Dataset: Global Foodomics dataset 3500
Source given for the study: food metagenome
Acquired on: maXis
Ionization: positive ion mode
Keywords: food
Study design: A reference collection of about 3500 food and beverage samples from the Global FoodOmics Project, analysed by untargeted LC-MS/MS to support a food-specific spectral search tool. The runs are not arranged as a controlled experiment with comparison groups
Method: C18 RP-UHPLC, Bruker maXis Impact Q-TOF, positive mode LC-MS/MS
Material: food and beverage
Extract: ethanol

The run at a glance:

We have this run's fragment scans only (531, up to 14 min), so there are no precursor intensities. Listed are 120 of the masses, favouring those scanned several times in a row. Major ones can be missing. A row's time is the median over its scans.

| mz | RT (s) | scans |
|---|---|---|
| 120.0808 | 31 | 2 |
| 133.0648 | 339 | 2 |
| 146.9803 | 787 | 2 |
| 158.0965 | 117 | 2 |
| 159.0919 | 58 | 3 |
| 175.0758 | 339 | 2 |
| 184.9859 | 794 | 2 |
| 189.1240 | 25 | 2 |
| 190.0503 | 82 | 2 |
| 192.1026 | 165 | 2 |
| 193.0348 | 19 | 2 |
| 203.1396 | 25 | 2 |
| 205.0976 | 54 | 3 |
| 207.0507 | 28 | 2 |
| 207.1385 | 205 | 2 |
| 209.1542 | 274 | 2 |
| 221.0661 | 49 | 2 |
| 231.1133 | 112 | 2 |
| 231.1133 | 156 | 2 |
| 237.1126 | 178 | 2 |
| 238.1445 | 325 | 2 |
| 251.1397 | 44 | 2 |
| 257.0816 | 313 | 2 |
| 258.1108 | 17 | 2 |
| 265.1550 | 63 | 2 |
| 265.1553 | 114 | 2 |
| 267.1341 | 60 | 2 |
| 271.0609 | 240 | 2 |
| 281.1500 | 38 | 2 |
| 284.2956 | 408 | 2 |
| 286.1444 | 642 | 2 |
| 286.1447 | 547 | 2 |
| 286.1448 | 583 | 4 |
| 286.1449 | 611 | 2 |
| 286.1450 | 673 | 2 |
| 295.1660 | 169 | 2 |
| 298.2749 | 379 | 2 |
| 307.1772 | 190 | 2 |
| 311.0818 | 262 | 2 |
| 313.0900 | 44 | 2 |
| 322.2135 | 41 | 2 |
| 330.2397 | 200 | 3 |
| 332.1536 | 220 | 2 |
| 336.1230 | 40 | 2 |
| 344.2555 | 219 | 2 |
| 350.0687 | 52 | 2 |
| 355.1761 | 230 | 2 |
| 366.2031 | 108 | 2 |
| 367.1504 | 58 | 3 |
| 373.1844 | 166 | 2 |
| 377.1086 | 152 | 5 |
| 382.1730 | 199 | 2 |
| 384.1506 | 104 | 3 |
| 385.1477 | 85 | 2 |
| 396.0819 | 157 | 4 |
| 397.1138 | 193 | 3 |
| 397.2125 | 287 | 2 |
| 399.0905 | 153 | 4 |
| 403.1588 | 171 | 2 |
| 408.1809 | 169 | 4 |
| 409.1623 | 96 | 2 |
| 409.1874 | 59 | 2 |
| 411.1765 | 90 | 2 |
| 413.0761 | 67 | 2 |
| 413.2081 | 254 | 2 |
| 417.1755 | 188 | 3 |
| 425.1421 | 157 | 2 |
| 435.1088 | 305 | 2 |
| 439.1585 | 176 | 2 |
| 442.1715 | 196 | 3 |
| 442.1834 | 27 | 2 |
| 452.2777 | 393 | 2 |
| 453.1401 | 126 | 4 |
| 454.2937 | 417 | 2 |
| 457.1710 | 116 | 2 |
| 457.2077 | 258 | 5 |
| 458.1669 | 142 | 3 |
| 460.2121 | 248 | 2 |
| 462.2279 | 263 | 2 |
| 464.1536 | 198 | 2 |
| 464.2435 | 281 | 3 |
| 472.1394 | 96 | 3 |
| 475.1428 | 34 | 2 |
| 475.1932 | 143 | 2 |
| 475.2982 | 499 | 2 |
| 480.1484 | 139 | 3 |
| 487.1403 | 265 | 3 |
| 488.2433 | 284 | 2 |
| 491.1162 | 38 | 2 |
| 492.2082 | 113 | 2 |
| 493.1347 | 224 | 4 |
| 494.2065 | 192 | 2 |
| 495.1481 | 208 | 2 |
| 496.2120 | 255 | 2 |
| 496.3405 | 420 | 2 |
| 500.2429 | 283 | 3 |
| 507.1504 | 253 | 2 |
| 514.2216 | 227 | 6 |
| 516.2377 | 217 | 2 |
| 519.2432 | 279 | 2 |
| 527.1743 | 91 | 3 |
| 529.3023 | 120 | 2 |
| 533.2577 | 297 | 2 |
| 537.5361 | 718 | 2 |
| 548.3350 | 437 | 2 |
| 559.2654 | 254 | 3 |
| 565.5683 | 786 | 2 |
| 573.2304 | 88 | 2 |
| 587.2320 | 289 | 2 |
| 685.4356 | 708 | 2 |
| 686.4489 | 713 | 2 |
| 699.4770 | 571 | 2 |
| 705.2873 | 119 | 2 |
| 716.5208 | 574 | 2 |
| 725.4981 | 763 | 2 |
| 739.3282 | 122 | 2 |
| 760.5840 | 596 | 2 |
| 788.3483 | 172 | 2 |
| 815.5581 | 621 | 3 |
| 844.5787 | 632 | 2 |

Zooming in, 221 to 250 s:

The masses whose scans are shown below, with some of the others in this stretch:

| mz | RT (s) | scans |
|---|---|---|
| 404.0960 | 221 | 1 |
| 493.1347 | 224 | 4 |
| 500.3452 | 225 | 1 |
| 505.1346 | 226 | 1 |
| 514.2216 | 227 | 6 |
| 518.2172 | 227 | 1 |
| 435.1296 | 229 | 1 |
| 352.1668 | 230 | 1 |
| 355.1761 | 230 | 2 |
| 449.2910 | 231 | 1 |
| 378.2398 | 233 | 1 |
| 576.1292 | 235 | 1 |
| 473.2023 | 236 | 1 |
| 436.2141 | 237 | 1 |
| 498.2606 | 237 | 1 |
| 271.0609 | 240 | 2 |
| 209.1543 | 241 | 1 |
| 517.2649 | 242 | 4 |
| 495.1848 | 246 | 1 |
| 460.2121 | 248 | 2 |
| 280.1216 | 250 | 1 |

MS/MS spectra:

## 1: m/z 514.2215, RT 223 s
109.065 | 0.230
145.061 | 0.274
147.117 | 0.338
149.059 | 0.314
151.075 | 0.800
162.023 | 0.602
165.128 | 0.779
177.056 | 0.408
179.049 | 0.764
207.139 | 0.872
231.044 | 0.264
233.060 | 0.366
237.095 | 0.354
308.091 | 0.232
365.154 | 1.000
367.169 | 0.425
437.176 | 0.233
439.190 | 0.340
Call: Ion C23H36N3O8S+, likely [M+H]+ of C23H35N3O8S; structure open. A better scan would help confirm this.
Peak formulas, by exact mass: 109.065 = C7H9O+ | 145.061 = C5H9N2O3+ | 147.117 = C11H15+ | 149.059 = C9H9O2+ | 151.075 = C9H11O2+ | 162.023 = C5H8NO3S+ | 165.128 = C11H17O+ | 207.139 = C13H19O2+ | 237.095 = C13H17O2S+ | 308.091 = C10H18N3O6S+ | 365.154 = C18H25N2O4S+ (loss of C5H11NO4) | 367.169 = C18H27N2O4S+ (loss of C5H9NO4) | 437.176 = C21H29N2O6S+ (loss of C2H7NO2) | 439.190 = C21H31N2O6S+ (loss of C2H5NO2)

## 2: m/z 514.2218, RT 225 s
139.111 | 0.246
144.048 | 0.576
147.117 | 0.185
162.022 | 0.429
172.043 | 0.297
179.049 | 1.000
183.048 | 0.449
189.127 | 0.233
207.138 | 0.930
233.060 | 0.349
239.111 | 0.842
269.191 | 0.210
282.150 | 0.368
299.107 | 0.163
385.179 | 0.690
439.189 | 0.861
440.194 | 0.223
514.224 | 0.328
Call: Ion C23H36N3O8S+, likely [M+H]+ of C23H35N3O8S; structure open. Likely class: Carboxylic acids and derivatives.
Peak formulas, by exact mass: 139.111 = C9H15O+ | 144.048 = C6H10NOS+ | 147.117 = C11H15+ | 162.022 = C5H8NO3S+ | 172.043 = C7H10NO2S+ | 183.048 = C9H11O2S+ | 189.127 = C13H17O+ | 207.138 = C13H19O2+ | 233.060 = C16H9O2+ | 239.111 = C13H19O2S+ | 269.191 = C19H25O+ | 299.107 = C13H19N2O4S+ | 385.179 = C18H29N2O5S+ (loss of C5H7NO3) | 439.189 = C21H31N2O6S+ (loss of C2H5NO2) | 514.224 = precursor

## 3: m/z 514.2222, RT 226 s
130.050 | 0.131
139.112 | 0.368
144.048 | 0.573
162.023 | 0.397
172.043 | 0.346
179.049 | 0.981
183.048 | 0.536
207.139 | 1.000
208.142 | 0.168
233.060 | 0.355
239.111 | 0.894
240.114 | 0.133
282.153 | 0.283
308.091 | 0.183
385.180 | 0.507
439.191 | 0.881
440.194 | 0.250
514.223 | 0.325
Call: Ion C23H36N3O8S+, likely [M+H]+ of C23H35N3O8S; structure open.
Peak formulas, by exact mass: 130.050 = C5H8NO3+ | 139.112 = C9H15O+ | 144.048 = C6H10NOS+ | 162.023 = C5H8NO3S+ | 172.043 = C7H10NO2S+ | 183.048 = C9H11O2S+ | 207.139 = C13H19O2+ | 233.060 = C16H9O2+ | 239.111 = C13H19O2S+ | 282.153 = C15H24NO2S+ | 308.091 = C10H18N3O6S+ | 385.180 = C18H29N2O5S+ (loss of C5H7NO3) | 439.191 = C21H31N2O6S+ (loss of C2H5NO2) | 514.223 = precursor

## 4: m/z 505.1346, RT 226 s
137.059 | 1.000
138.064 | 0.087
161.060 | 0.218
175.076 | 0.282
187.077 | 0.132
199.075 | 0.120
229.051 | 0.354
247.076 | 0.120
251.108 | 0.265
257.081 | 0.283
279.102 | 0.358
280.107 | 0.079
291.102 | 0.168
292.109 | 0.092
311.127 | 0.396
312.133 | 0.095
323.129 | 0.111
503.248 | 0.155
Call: Ion formula probably C24H25O12+.
Peak formulas, by exact mass: 137.059 = C8H9O2+ | 161.060 = C10H9O2+ | 175.076 = C11H11O2+ | 199.075 = C13H11O2+ | 229.051 = C13H9O4+ | 247.076 = C17H11O2+ | 251.108 = C17H15O2+ | 257.081 = C15H13O4+ | 279.102 = C18H15O3+ | 291.102 = C19H15O3+ | 311.127 = C19H19O4+ (loss of C5H6O8) | 323.129 = C20H19O4+ (loss of C4H6O8)

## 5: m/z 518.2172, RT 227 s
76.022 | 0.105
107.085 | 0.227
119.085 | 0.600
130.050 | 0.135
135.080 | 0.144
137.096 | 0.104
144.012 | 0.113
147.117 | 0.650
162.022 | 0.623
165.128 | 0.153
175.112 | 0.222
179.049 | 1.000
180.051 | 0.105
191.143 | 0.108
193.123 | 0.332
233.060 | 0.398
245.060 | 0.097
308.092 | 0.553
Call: Ion C22H36N3O9S+, likely [M+H]+ of C22H35N3O9S; structure open.
Peak formulas, by exact mass: 76.022 = C2H6NS+ | 107.085 = C8H11+ | 119.085 = C9H11+ | 130.050 = C5H8NO3+ | 135.080 = C9H11O+ | 137.096 = C9H13O+ | 144.012 = C5H6NO2S+ | 147.117 = C11H15+ | 162.022 = C5H8NO3S+ | 165.128 = C11H17O+ | 175.112 = C12H15O+ | 191.143 = C13H19O+ | 193.123 = C12H17O2+ | 308.092 = C10H18N3O6S+

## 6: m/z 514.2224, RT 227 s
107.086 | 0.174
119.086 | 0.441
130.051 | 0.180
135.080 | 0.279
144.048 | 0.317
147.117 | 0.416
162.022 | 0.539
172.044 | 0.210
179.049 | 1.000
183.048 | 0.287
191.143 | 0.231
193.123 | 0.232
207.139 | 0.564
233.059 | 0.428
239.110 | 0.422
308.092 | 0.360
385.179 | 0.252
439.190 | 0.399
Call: Ion C23H36N3O8S+, likely [M+H]+ of C23H35N3O8S; structure open. Likely class: Carboxylic acids and derivatives.
Peak formulas, by exact mass: 107.086 = C8H11+ | 119.086 = C9H11+ | 130.051 = C5H8NO3+ | 135.080 = C9H11O+ | 144.048 = C6H10NOS+ | 147.117 = C11H15+ | 162.022 = C5H8NO3S+ | 183.048 = C9H11O2S+ | 191.143 = C13H19O+ | 207.139 = C13H19O2+ | 239.110 = C13H19O2S+ | 308.092 = C10H18N3O6S+ | 385.179 = C18H29N2O5S+ (loss of C5H7NO3) | 439.190 = C21H31N2O6S+ (loss of C2H5NO2)

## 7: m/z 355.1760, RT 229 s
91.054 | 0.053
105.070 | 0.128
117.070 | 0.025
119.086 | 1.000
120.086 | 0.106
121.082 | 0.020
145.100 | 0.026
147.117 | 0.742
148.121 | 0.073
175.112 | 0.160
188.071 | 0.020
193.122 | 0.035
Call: Mass differences fit C6H12O6 to 175.112. Low-mass fragments fit 147.117 C11H15+, 119.086 C9H11+, 105.070 C8H9+, 91.054 C7H7+. No confident formula. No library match.

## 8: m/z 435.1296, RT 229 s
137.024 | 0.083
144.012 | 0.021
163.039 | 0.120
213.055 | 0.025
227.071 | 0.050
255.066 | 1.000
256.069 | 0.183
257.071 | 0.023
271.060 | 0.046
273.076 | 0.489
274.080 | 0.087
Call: Ion C21H23O10+, likely [M+H]+ of C21H22O10; structure open.
Possible structures for C21H22O10 [M+H]+ (probability): 43% O=C1c2c(O)cccc2C(OC2OC(CO)C(O)C(O)C2O)c2cc(CO)cc(O)c21 | 57% not listed
Peak formulas, by exact mass: 137.024 = C7H5O3+ | 163.039 = C9H7O3+ | 227.071 = C14H11O3+ | 255.066 = C15H11O4+ (loss of C6H12O6) | 271.060 = C15H11O5+ (loss of C6H12O5) | 273.076 = C15H13O5+ (loss of C6H10O5)

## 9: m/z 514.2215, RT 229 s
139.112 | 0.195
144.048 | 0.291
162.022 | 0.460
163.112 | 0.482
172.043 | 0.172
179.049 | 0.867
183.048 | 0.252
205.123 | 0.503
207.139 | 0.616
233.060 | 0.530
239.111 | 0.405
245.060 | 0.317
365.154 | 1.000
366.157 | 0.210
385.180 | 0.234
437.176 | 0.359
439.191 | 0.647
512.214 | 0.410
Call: Ion C23H36N3O8S+, likely [M+H]+ of C23H35N3O8S; structure open. Likely class: Carboxylic acids and derivatives.
Peak formulas, by exact mass: 139.112 = C9H15O+ | 144.048 = C6H10NOS+ | 162.022 = C5H8NO3S+ | 163.112 = C11H15O+ | 172.043 = C7H10NO2S+ | 183.048 = C9H11O2S+ | 205.123 = C13H17O2+ | 207.139 = C13H19O2+ | 239.111 = C13H19O2S+ | 365.154 = C18H25N2O4S+ (loss of C5H11NO4) | 385.180 = C18H29N2O5S+ (loss of C5H7NO3) | 437.176 = C21H29N2O6S+ (loss of C2H7NO2) | 439.191 = C21H31N2O6S+ (loss of C2H5NO2)

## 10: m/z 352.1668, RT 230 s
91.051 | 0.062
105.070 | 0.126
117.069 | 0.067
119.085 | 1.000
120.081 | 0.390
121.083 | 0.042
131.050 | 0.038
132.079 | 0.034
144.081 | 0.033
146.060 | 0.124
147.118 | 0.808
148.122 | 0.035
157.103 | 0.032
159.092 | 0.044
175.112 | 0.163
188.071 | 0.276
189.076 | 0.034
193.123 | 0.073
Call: Ion formula probably C20H22N3O3+.
Peak formulas, by exact mass: 105.070 = C8H9+ | 117.069 = C9H9+ | 119.085 = C9H11+ | 120.081 = C8H10N+ | 146.060 = C9H8NO+ | 147.118 = C11H15+ | 159.092 = C10H11N2+ (loss of C10H11NO3) | 175.112 = C12H15O+ (loss of C8H7N3O2) | 188.071 = C11H10NO2+ (loss of C9H12N2O) | 193.123 = C12H17O2+ (loss of C8H5N3O)

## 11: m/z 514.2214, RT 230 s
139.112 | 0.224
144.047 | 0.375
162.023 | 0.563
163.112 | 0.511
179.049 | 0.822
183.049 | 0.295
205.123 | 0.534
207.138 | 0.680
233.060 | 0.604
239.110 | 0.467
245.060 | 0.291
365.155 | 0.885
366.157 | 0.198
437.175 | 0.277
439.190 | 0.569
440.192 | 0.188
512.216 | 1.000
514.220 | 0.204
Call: Ion C23H36N3O8S+, likely [M+H]+ of C23H35N3O8S; structure open.
Peak formulas, by exact mass: 139.112 = C9H15O+ | 144.047 = C6H10NOS+ | 162.023 = C5H8NO3S+ | 163.112 = C11H15O+ | 205.123 = C13H17O2+ | 207.138 = C13H19O2+ | 239.110 = C13H19O2S+ | 365.155 = C18H25N2O4S+ (loss of C5H11NO4) | 437.175 = C21H29N2O6S+ (loss of C2H7NO2) | 439.190 = C21H31N2O6S+ (loss of C2H5NO2)

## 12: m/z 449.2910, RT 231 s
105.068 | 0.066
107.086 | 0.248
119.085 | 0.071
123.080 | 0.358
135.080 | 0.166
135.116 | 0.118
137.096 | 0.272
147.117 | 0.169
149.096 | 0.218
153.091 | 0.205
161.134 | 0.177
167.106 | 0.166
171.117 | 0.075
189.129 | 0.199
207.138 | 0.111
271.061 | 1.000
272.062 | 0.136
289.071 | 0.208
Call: Ion formula probably C26H41O6+.
Peak formulas, by exact mass: 107.086 = C8H11+ | 123.080 = C8H11O+ | 135.080 = C9H11O+ | 135.116 = C10H15+ | 137.096 = C9H13O+ | 147.117 = C11H15+ | 149.096 = C10H13O+ | 153.091 = C9H13O2+ | 167.106 = C10H15O2+ | 171.117 = C13H15+ | 207.138 = C13H19O2+

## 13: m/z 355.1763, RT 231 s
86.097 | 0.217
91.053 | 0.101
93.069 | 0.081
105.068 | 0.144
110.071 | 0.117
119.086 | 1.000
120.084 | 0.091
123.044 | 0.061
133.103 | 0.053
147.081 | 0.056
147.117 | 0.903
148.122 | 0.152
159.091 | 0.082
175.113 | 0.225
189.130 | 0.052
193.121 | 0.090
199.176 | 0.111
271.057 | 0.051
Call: Mass differences fit C6H12O6 to 175.113. Low-mass fragments fit 159.091 C10H11N2+, 147.117 C11H15+, 119.086 C9H11+, 110.071 C5H8N3+, 93.069 C7H9+, 86.097 C5H12N+. No confident formula. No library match.

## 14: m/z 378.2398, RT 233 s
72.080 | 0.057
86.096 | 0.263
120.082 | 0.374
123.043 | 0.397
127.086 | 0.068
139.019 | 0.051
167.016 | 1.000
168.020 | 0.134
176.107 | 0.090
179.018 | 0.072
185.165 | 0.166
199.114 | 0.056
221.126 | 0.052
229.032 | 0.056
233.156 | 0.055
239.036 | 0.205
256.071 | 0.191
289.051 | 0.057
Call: Ion formula probably C20H32N3O4+. Much of the strong signal is not assigned to this ion.

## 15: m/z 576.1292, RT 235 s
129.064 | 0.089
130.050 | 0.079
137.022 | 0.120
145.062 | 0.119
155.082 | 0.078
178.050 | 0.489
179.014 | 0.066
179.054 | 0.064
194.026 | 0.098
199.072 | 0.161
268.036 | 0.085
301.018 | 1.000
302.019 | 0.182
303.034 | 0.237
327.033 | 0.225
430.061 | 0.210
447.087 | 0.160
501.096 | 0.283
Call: Mass differences fit C2H5NO2 to 501.096, C5H7NO3 to 447.087. Low-mass fragments fit 130.050 C5H8NO3+. No confident formula. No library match.

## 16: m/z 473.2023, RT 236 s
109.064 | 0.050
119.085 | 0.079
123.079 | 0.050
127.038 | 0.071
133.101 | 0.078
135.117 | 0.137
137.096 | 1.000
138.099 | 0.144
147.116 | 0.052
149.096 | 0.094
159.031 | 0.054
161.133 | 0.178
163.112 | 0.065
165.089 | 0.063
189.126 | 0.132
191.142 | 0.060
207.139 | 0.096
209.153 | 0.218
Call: Composition C22H33O11+; not identified further.
Peak formulas, by exact mass: 119.085 = C9H11+ | 127.038 = C6H7O3+ | 133.101 = C10H13+ | 135.117 = C10H15+ | 137.096 = C9H13O+ | 147.116 = C11H15+ | 149.096 = C10H13O+ | 161.133 = C12H17+ | 163.112 = C11H15O+ | 191.142 = C13H19O+ | 209.153 = C13H21O2+

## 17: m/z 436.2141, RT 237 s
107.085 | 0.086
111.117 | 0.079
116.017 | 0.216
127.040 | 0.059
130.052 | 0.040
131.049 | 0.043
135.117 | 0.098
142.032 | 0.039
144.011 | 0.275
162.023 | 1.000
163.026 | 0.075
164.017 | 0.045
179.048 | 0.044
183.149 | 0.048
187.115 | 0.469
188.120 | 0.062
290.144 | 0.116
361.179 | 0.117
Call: Ion C18H34N3O7S+, likely [M+H]+ of C18H33N3O7S; structure open.
Possible structures for C18H33N3O7S [M+H]+ (probability): 15% NC(CCC(=O)NC(CSCCCCCCCCO)C(=O)NCC(=O)O)C(=O)O (in silico) | 3% CCCCCC(CCO)SCC(NC(=O)CCC(N)C(=O)O)C(=O)NCC(=O)O (in silico) | 82% not listed
Peak formulas, by exact mass: 107.085 = C8H11+ | 111.117 = C8H15+ | 116.017 = C4H6NOS+ | 127.040 = C6H7O3+ | 131.049 = C9H7O+ | 135.117 = C10H15+ | 144.011 = C5H6NO2S+ | 162.023 = C5H8NO3S+ | 164.017 = C8H6NOS+ | 183.149 = C10H19N2O+ | 187.115 = C10H19OS+ | 290.144 = C16H22N2OS+• | 361.179 = C16H29N2O5S+ (loss of C2H5NO2)

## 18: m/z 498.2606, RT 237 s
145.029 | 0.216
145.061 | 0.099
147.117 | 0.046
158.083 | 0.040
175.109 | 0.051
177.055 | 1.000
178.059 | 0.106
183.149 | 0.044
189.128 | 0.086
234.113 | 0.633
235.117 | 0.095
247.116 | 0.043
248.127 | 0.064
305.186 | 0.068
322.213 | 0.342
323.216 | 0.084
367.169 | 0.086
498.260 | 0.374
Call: Level 3: C27H35N3O6 | [M+H]+ | Di-feruloyl-spermidine or isomer | COc1cc(C=CC(=O)NCCCCNCCCNC(=O)C=Cc2ccc(O)c(OC)c2)ccc1O.
Peak formulas, by exact mass: 145.029 = C9H5O2+ | 177.055 = C10H9O3+ | 234.113 = C13H16NO3+ | 305.186 = C17H25N2O3+ (loss of C10H11NO3) | 322.213 = C17H28N3O3+ (loss of C10H8O3) | 498.260 = precursor

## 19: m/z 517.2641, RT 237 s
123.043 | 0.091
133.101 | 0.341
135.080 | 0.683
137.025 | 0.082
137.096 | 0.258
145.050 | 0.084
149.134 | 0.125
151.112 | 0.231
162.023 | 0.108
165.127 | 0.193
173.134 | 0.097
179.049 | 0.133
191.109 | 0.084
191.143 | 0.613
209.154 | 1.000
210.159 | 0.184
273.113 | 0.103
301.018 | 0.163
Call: Ion C25H41O11+, likely [M+H]+ of C25H40O11; structure open.
Possible structures for C25H40O11 [M+H]+ (probability): 16% Gusanlungionoside A, CC1=CC(=O)CC(C)(C)C1C=CC(C)OC1OC(CO)C(O)C(O)C1OC1OC(C)C(O)C(O)C1O | 9% Eriojaposide B, CC1=CC(=O)CC(C)(C)C1C=CC(C)OC1OC(COC2OC(C)C(O)C(O)C2O)C(O)C(O)C1O | 75% not listed
Peak formulas, by exact mass: 133.101 = C10H13+ | 135.080 = C9H11O+ | 137.096 = C9H13O+ | 145.050 = C6H9O4+ | 151.112 = C10H15O+ | 165.127 = C11H17O+ | 179.049 = C13H7O+ | 191.143 = C13H19O+ | 209.154 = C13H21O2+ | 273.113 = C16H17O4+

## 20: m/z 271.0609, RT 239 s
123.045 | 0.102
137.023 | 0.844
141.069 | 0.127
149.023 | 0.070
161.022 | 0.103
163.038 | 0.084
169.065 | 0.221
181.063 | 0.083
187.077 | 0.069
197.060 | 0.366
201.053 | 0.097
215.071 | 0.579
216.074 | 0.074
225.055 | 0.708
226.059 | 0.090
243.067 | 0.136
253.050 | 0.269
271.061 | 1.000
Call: [M+H]+ of sulfuretin (C15H10O5); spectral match. O=C1C(=Cc2ccc(O)c(O)c2)Oc2cc(O)ccc21 Ambiguous: 3',4',7-Trihydroxyisoflavone (O=c1c(-c2ccc(O)c(O)c2)coc2cc(O)ccc12) fits too.
Peak formulas, by exact mass: 137.023 = C7H5O3+ (loss of C8H6O2) | 149.023 = C8H5O3+ (loss of C7H6O2) | 169.065 = C12H9O+ (loss of C3H2O4) | 197.060 = C13H9O2+ (loss of C2H2O3) | 215.071 = C13H11O3+ (loss of C2O2) | 225.055 = C14H9O3+ (loss of CH2O2) | 253.050 = C15H9O4+ (loss of H2O) | 271.061 = precursor

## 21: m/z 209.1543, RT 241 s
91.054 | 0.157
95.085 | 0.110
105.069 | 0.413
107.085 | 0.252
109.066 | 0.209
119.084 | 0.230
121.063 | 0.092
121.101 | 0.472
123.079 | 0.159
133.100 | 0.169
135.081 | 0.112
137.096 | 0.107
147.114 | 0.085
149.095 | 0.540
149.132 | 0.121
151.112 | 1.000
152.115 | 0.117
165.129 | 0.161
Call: Ion formula probably C13H21O2+. Possibly formed in the source.
Peak formulas, by exact mass: 91.054 = C7H7+ (loss of C6H14O2) | 95.085 = C7H11+ (loss of C6H10O2) | 105.069 = C8H9+ (loss of C5H12O2) | 107.085 = C8H11+ (loss of C5H10O2) | 121.101 = C9H13+ (loss of C4H8O2) | 133.100 = C10H13+ (loss of C3H8O2) | 135.081 = C9H11O+ (loss of C4H10O) | 137.096 = C9H13O+ (loss of C4H8O) | 151.112 = C10H15O+ (loss of C3H6O)

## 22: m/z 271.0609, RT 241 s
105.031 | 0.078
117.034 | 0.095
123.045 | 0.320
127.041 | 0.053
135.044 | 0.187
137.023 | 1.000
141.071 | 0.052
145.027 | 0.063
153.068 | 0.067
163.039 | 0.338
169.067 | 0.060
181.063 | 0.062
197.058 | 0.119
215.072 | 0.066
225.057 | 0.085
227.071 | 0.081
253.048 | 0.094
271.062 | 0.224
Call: Composition C15H11O5+; not identified further. A better scan would help confirm this.
Peak formulas, by exact mass: 117.034 = C8H5O+ (loss of C7H6O4) | 123.045 = C7H7O2+ (loss of C8H4O3) | 135.044 = C8H7O2+ (loss of C7H4O3) | 137.023 = C7H5O3+ (loss of C8H6O2) | 163.039 = C9H7O3+ (loss of C6H4O2) | 227.071 = C14H11O3+ (loss of CO2) | 271.062 = precursor

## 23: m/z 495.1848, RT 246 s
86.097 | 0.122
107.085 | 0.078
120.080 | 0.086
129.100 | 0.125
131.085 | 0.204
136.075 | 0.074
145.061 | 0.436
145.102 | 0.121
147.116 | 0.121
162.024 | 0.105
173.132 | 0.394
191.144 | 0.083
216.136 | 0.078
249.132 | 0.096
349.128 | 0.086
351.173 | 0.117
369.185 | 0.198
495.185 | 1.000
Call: Low-mass fragments fit 173.132 C13H17+, 147.116 C11H15+, 145.102 C11H13+, 145.061 C5H9N2O3+, 131.085 C10H11+, 120.080 C8H10N+, 107.085 C8H11+, 86.097 C5H12N+. No confident formula. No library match.

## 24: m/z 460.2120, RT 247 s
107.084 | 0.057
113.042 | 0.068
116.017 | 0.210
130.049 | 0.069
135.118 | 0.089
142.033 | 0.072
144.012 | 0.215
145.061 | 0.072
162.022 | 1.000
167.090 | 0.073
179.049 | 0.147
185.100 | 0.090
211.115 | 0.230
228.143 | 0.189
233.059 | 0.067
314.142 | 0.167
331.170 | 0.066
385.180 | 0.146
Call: Ion C20H34N3O7S+, likely [M+H]+ of C20H33N3O7S; structure open.
Peak formulas, by exact mass: 113.042 = C6H9S+ | 116.017 = C4H6NOS+ | 130.049 = C5H8NO3+ | 135.118 = C10H15+ | 142.033 = C6H8NOS+ | 144.012 = C5H6NO2S+ | 145.061 = C5H9N2O3+ | 162.022 = C5H8NO3S+ | 185.100 = C10H17OS+ | 211.115 = C12H19OS+ | 228.143 = C12H22NOS+ | 314.142 = C15H24NO4S+ (loss of C5H10N2O3) | 331.170 = C15H27N2O4S+ (loss of C5H7NO3) | 385.180 = C18H29N2O5S+ (loss of C2H5NO2)

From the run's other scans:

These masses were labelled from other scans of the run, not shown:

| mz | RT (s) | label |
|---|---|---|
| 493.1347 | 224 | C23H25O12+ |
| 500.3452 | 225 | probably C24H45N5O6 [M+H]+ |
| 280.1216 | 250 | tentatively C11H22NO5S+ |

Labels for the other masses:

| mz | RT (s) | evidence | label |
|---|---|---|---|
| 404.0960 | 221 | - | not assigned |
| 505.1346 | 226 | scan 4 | tentatively C24H25O12+ |
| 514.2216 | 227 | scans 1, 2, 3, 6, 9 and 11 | probably C23H35N3O8S [M+H]+ |
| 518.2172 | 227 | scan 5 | probably C22H35N3O9S [M+H]+ |
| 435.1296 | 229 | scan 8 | probably C21H22O10 [M+H]+ |
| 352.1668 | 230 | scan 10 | tentatively C20H22N3O3+ |
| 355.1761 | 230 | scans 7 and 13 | not assigned |
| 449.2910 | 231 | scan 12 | tentatively C26H41O6+ |
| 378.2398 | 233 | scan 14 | tentatively C20H32N3O4+ (the spectrum may be mixed) |
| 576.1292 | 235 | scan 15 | not assigned |
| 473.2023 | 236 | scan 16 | C22H33O11+ |
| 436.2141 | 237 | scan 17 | probably C18H33N3O7S [M+H]+ |
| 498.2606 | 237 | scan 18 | tentatively Di-feruloyl-spermidine or an isomer, C27H35N3O6 [M+H]+ |
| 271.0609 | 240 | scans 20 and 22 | putatively sulfuretin or an isomer, C15H10O5 [M+H]+ |
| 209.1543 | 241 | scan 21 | tentatively C13H21O2+ |
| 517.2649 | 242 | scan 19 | probably C25H40O11 [M+H]+ |
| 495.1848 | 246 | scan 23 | not assigned |
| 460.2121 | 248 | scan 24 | probably C20H33N3O7S [M+H]+ |